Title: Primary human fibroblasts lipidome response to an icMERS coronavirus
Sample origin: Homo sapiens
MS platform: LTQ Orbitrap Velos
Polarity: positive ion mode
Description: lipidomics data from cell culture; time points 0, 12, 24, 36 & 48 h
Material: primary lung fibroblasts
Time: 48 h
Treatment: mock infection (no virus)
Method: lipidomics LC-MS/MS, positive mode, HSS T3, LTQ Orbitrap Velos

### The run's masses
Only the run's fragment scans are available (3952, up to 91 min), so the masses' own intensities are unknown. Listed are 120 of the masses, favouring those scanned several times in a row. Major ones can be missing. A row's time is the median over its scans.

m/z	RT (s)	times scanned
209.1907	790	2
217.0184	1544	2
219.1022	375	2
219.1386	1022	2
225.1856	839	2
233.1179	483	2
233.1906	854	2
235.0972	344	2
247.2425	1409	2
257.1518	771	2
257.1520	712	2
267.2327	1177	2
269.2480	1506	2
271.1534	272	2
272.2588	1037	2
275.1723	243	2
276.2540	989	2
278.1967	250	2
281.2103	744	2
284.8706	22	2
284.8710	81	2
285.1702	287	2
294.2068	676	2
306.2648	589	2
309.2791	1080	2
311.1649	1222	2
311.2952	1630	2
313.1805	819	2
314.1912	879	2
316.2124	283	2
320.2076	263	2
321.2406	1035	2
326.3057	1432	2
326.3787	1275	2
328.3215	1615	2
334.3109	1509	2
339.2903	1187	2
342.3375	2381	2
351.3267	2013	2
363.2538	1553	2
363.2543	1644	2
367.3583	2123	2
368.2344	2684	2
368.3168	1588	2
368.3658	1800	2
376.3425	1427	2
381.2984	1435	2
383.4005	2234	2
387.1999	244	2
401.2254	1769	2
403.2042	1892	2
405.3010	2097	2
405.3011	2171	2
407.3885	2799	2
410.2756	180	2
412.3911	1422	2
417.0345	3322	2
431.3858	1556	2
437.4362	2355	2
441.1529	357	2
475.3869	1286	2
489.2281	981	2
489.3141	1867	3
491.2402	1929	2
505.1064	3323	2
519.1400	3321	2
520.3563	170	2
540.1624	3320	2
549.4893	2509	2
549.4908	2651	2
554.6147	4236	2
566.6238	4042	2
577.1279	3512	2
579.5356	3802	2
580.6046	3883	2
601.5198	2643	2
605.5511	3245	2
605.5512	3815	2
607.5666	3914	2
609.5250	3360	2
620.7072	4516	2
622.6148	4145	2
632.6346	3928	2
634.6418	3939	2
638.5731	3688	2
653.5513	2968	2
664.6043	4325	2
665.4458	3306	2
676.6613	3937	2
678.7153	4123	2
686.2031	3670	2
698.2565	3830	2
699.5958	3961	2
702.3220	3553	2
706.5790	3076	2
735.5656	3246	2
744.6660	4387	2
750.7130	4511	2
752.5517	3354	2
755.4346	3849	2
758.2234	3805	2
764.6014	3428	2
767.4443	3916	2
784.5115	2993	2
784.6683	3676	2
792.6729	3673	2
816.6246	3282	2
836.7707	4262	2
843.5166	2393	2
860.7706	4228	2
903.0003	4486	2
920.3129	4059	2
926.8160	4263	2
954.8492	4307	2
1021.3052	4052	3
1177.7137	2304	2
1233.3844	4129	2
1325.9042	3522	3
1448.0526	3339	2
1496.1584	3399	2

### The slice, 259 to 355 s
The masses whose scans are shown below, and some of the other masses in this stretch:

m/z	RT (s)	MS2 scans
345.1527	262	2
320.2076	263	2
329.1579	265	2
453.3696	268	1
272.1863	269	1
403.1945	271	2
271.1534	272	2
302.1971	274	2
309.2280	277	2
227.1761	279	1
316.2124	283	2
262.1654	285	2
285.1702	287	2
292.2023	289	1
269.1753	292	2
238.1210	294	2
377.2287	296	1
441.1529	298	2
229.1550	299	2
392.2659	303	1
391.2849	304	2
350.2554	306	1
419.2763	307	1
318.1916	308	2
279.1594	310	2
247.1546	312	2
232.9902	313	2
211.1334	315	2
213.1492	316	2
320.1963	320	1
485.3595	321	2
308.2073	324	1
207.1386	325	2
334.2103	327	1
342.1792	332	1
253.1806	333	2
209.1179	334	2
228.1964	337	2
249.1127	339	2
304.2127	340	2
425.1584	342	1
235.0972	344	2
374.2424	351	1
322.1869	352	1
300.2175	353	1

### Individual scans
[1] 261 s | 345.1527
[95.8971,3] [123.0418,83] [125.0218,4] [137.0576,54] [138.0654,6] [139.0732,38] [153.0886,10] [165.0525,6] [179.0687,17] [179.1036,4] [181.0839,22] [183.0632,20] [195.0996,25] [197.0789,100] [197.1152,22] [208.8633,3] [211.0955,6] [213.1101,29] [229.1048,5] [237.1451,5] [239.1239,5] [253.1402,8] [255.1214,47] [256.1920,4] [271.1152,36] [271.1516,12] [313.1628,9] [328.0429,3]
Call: Mass differences fit C2H2O3 to 271.1516, C5H8O4 to 213.1101. C14H26NaO8+; most likely C14H26O8 as [M+Na]+. No structure assigned.

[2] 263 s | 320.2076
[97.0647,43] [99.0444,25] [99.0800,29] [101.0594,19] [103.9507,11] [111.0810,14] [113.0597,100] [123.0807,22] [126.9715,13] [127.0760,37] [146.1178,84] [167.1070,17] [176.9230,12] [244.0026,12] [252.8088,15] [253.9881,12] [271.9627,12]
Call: Best ion formula, uncertain: C15H30NO6+.

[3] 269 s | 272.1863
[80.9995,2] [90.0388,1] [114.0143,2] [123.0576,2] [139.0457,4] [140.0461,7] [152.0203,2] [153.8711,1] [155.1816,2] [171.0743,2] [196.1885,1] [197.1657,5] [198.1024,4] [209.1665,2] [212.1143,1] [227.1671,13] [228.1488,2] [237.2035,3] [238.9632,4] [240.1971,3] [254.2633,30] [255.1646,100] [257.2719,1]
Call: Best ion formula, uncertain: C14H26NO4+. A better scan would help confirm this. Some main peaks are unassigned, so the spectrum may be mixed.

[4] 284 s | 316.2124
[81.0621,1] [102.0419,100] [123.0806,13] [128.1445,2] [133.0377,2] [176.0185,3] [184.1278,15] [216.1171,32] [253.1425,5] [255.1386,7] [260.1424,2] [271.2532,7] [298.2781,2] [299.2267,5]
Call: The ion is C16H30NO5+. A better scan would help confirm this. Some main peaks are unassigned, so the spectrum may be mixed.

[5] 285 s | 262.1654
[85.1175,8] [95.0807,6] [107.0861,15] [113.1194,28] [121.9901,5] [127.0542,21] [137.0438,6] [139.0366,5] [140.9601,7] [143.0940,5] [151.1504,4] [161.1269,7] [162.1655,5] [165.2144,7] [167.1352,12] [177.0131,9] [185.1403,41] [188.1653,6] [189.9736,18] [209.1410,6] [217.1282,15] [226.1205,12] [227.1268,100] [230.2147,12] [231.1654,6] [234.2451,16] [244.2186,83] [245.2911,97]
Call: Unknown.

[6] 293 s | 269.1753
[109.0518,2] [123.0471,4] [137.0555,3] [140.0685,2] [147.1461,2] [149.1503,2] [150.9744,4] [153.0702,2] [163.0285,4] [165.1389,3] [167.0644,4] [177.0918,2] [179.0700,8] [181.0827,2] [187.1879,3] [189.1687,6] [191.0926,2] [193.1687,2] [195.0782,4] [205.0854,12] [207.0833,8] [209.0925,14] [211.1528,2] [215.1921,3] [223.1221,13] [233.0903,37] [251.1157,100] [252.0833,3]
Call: The ion is C15H25O4+. A better scan would help confirm this. Some main peaks are unassigned, so the spectrum may be mixed.

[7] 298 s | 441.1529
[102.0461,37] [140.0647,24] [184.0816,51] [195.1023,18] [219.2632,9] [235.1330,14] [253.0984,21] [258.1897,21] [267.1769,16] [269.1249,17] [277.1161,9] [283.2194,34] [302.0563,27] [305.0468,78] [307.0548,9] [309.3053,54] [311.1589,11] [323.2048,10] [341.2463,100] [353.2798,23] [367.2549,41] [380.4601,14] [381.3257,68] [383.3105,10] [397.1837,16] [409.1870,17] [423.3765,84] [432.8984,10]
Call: Best ion formula, uncertain: C22H26NaO8+. A better scan would help confirm this. Some main peaks are unassigned, so the spectrum may be mixed.

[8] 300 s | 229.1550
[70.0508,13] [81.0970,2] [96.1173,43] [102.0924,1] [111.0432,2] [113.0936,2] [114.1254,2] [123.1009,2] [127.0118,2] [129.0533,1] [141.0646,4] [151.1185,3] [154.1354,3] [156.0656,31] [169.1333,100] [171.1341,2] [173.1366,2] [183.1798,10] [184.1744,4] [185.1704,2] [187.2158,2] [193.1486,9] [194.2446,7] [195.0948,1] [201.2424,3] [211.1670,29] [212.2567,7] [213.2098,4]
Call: Mass differences fit C2H4O2 to 169.1333. Fragments: 169.1333 C9H17N2O+, 156.0656 C7H10NO3+. Best ion formula, uncertain: C11H21N2O3+.

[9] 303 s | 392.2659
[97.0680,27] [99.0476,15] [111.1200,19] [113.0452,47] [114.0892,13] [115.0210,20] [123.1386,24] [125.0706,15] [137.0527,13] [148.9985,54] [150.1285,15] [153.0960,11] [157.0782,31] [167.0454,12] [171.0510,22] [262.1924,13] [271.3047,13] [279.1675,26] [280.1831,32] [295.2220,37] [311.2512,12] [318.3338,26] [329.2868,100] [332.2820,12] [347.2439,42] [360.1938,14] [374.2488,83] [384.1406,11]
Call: Mass differences fit CH3NO to 347.2439. Fragments with one fitting formula: 150.1285 C10H16N+.

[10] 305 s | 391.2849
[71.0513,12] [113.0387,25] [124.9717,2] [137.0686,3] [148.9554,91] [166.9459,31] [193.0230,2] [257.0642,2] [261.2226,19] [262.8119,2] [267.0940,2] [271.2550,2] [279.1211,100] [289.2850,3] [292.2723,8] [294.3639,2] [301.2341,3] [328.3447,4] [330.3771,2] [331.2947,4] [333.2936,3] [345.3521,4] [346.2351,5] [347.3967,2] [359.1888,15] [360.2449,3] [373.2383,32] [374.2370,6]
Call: Best ion formula, uncertain: C24H39O4+. Some main peaks are unassigned, so the spectrum may be mixed.

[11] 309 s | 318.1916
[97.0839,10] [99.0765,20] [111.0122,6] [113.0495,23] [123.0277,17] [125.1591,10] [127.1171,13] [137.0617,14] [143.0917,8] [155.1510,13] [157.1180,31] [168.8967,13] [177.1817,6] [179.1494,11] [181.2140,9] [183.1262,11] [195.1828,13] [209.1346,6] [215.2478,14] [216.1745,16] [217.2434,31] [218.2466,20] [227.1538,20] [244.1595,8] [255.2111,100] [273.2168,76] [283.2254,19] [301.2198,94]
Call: Best ion formula, uncertain: C15H28NO6+. A better scan would help confirm this. Some main peaks are unassigned, so the spectrum may be mixed.

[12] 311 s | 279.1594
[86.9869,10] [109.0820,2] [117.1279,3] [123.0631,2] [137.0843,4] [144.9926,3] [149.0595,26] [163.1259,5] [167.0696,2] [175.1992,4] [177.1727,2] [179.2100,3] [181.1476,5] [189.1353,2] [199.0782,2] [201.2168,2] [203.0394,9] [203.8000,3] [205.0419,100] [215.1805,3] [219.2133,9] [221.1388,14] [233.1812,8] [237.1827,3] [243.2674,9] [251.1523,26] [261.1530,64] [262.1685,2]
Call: Best ion formula, uncertain: C16H23O4+. Some main peaks are unassigned, so the spectrum may be mixed.

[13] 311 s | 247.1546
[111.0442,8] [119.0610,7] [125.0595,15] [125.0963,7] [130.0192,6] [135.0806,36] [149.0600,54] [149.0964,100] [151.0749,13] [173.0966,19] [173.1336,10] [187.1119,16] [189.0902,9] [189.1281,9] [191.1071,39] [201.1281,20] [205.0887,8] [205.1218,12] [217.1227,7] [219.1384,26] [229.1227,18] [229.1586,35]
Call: Best ion formula, uncertain: C12H23O5+.

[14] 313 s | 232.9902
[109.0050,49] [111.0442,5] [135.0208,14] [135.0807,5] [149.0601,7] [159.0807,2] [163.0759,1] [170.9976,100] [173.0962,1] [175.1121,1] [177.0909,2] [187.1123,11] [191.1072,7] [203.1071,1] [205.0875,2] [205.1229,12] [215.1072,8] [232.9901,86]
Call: Best ion formula, uncertain: C6H12Cl2O3P+.
Ranked candidates for C6H11Cl2O3P [M+H]+:
  1-chloro-2-[2-chloroethoxy(ethenyl)phosphoryl]oxyethane, C=CP(=O)(OCCCl)OCCCl 44%
  not listed 56%

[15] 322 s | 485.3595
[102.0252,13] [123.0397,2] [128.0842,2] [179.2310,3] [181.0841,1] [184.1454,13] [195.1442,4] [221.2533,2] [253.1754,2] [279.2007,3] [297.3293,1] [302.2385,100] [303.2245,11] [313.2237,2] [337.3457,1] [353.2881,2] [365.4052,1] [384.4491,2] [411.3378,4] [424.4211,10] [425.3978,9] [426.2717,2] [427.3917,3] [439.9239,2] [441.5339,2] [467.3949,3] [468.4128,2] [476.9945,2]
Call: The ion is C26H49N2O6+. A better scan would help confirm this.

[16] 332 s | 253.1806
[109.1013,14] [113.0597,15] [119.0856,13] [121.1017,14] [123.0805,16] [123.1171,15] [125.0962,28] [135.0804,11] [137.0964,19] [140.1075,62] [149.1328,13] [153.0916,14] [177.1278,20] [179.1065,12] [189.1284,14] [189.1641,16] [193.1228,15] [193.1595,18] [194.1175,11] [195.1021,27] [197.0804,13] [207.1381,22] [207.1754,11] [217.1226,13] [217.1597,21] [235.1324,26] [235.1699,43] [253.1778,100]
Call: Mass differences fit H2O to 235.1699, 2 H2O to 217.1597, C2H6O to 207.1381, C2H4O2 to 193.1595. C15H25O3+; most likely C15H24O3 as [M+H]+. No structure assigned.

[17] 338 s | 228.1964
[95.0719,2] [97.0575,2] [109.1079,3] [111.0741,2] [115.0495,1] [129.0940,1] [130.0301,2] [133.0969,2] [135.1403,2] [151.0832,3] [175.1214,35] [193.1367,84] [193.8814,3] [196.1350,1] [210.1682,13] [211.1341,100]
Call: Best ion formula, uncertain: C13H26NO2+. A better scan would help confirm this. Some main peaks are unassigned, so the spectrum may be mixed.

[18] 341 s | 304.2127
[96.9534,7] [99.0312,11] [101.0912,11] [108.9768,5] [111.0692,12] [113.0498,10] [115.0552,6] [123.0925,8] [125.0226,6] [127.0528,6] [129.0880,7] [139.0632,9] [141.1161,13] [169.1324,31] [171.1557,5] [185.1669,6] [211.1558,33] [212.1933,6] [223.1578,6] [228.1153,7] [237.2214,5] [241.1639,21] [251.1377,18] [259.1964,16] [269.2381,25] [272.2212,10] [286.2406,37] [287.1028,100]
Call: Fragments with one fitting formula: 123.0925 C7H11N2+.

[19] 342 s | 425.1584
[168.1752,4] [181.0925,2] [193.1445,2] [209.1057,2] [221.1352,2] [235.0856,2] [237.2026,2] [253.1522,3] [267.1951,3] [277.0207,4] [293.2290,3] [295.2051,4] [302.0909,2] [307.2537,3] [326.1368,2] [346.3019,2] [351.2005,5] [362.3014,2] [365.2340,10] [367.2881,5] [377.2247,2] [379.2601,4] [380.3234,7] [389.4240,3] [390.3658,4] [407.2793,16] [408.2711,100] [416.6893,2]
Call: Best ion formula, uncertain: C22H26NaO7+. Some main peaks are unassigned, so the spectrum may be mixed.

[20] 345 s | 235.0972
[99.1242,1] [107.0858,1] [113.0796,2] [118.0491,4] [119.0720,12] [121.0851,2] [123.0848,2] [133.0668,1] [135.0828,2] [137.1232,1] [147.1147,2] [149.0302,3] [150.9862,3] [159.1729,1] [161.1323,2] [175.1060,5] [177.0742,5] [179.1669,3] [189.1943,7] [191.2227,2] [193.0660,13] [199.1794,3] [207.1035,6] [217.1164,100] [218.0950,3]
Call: The ion is C13H15O4+. A better scan would help confirm this. Some main peaks are unassigned, so the spectrum may be mixed.

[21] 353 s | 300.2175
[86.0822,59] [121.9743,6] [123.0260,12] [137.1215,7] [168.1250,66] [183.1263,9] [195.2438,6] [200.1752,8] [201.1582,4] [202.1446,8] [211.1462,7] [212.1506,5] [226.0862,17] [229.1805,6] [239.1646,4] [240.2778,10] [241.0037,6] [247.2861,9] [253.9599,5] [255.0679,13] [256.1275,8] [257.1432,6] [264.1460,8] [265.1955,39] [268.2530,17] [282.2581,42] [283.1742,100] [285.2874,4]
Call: Best ion formula, uncertain: C16H30NO4+. A better scan would help confirm this. Some main peaks are unassigned, so the spectrum may be mixed.

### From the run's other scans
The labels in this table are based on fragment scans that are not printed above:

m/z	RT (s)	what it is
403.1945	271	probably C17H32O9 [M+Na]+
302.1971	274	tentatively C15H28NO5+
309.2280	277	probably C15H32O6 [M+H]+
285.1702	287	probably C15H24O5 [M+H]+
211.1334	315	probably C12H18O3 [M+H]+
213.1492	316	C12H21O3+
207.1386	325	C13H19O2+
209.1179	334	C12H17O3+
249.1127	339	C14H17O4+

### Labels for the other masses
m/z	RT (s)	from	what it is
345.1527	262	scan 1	probably C14H26O8 [M+Na]+
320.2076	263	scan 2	tentatively C15H30NO6+
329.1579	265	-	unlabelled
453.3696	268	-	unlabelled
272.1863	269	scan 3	tentatively C14H26NO4+ (the spectrum may be mixed)
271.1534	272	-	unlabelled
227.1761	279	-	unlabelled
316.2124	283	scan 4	probably C16H30NO5+ (the spectrum may be mixed)
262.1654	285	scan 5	unlabelled
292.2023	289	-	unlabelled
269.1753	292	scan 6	probably C15H25O4+ (the spectrum may be mixed)
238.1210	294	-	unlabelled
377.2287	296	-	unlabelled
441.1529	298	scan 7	tentatively C22H26NaO8+ (the spectrum may be mixed)
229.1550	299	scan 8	tentatively C11H21N2O3+
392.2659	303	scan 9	unlabelled
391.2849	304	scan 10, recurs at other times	tentatively C24H39O4+ (the spectrum may be mixed) (perhaps background, or a peak's tail)
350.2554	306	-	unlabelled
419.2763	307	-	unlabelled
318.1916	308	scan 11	tentatively C15H28NO6+ (the spectrum may be mixed)
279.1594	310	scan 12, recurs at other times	tentatively C16H23O4+ (the spectrum may be mixed) (perhaps background, or a peak's tail)
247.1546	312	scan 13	tentatively C12H23O5+
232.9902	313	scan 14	tentatively C6H12Cl2O3P+
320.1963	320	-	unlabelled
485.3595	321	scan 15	probably C26H49N2O6+
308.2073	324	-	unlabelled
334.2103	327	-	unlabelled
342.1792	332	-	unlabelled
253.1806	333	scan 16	probably C15H24O3 [M+H]+
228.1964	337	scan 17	tentatively C13H26NO2+ (the spectrum may be mixed)
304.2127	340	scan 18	unlabelled
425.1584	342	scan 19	tentatively C22H26NaO7+ (the spectrum may be mixed)
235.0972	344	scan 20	probably C13H15O4+ (the spectrum may be mixed)
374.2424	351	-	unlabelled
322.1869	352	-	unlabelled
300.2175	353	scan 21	tentatively C16H30NO4+ (the spectrum may be mixed)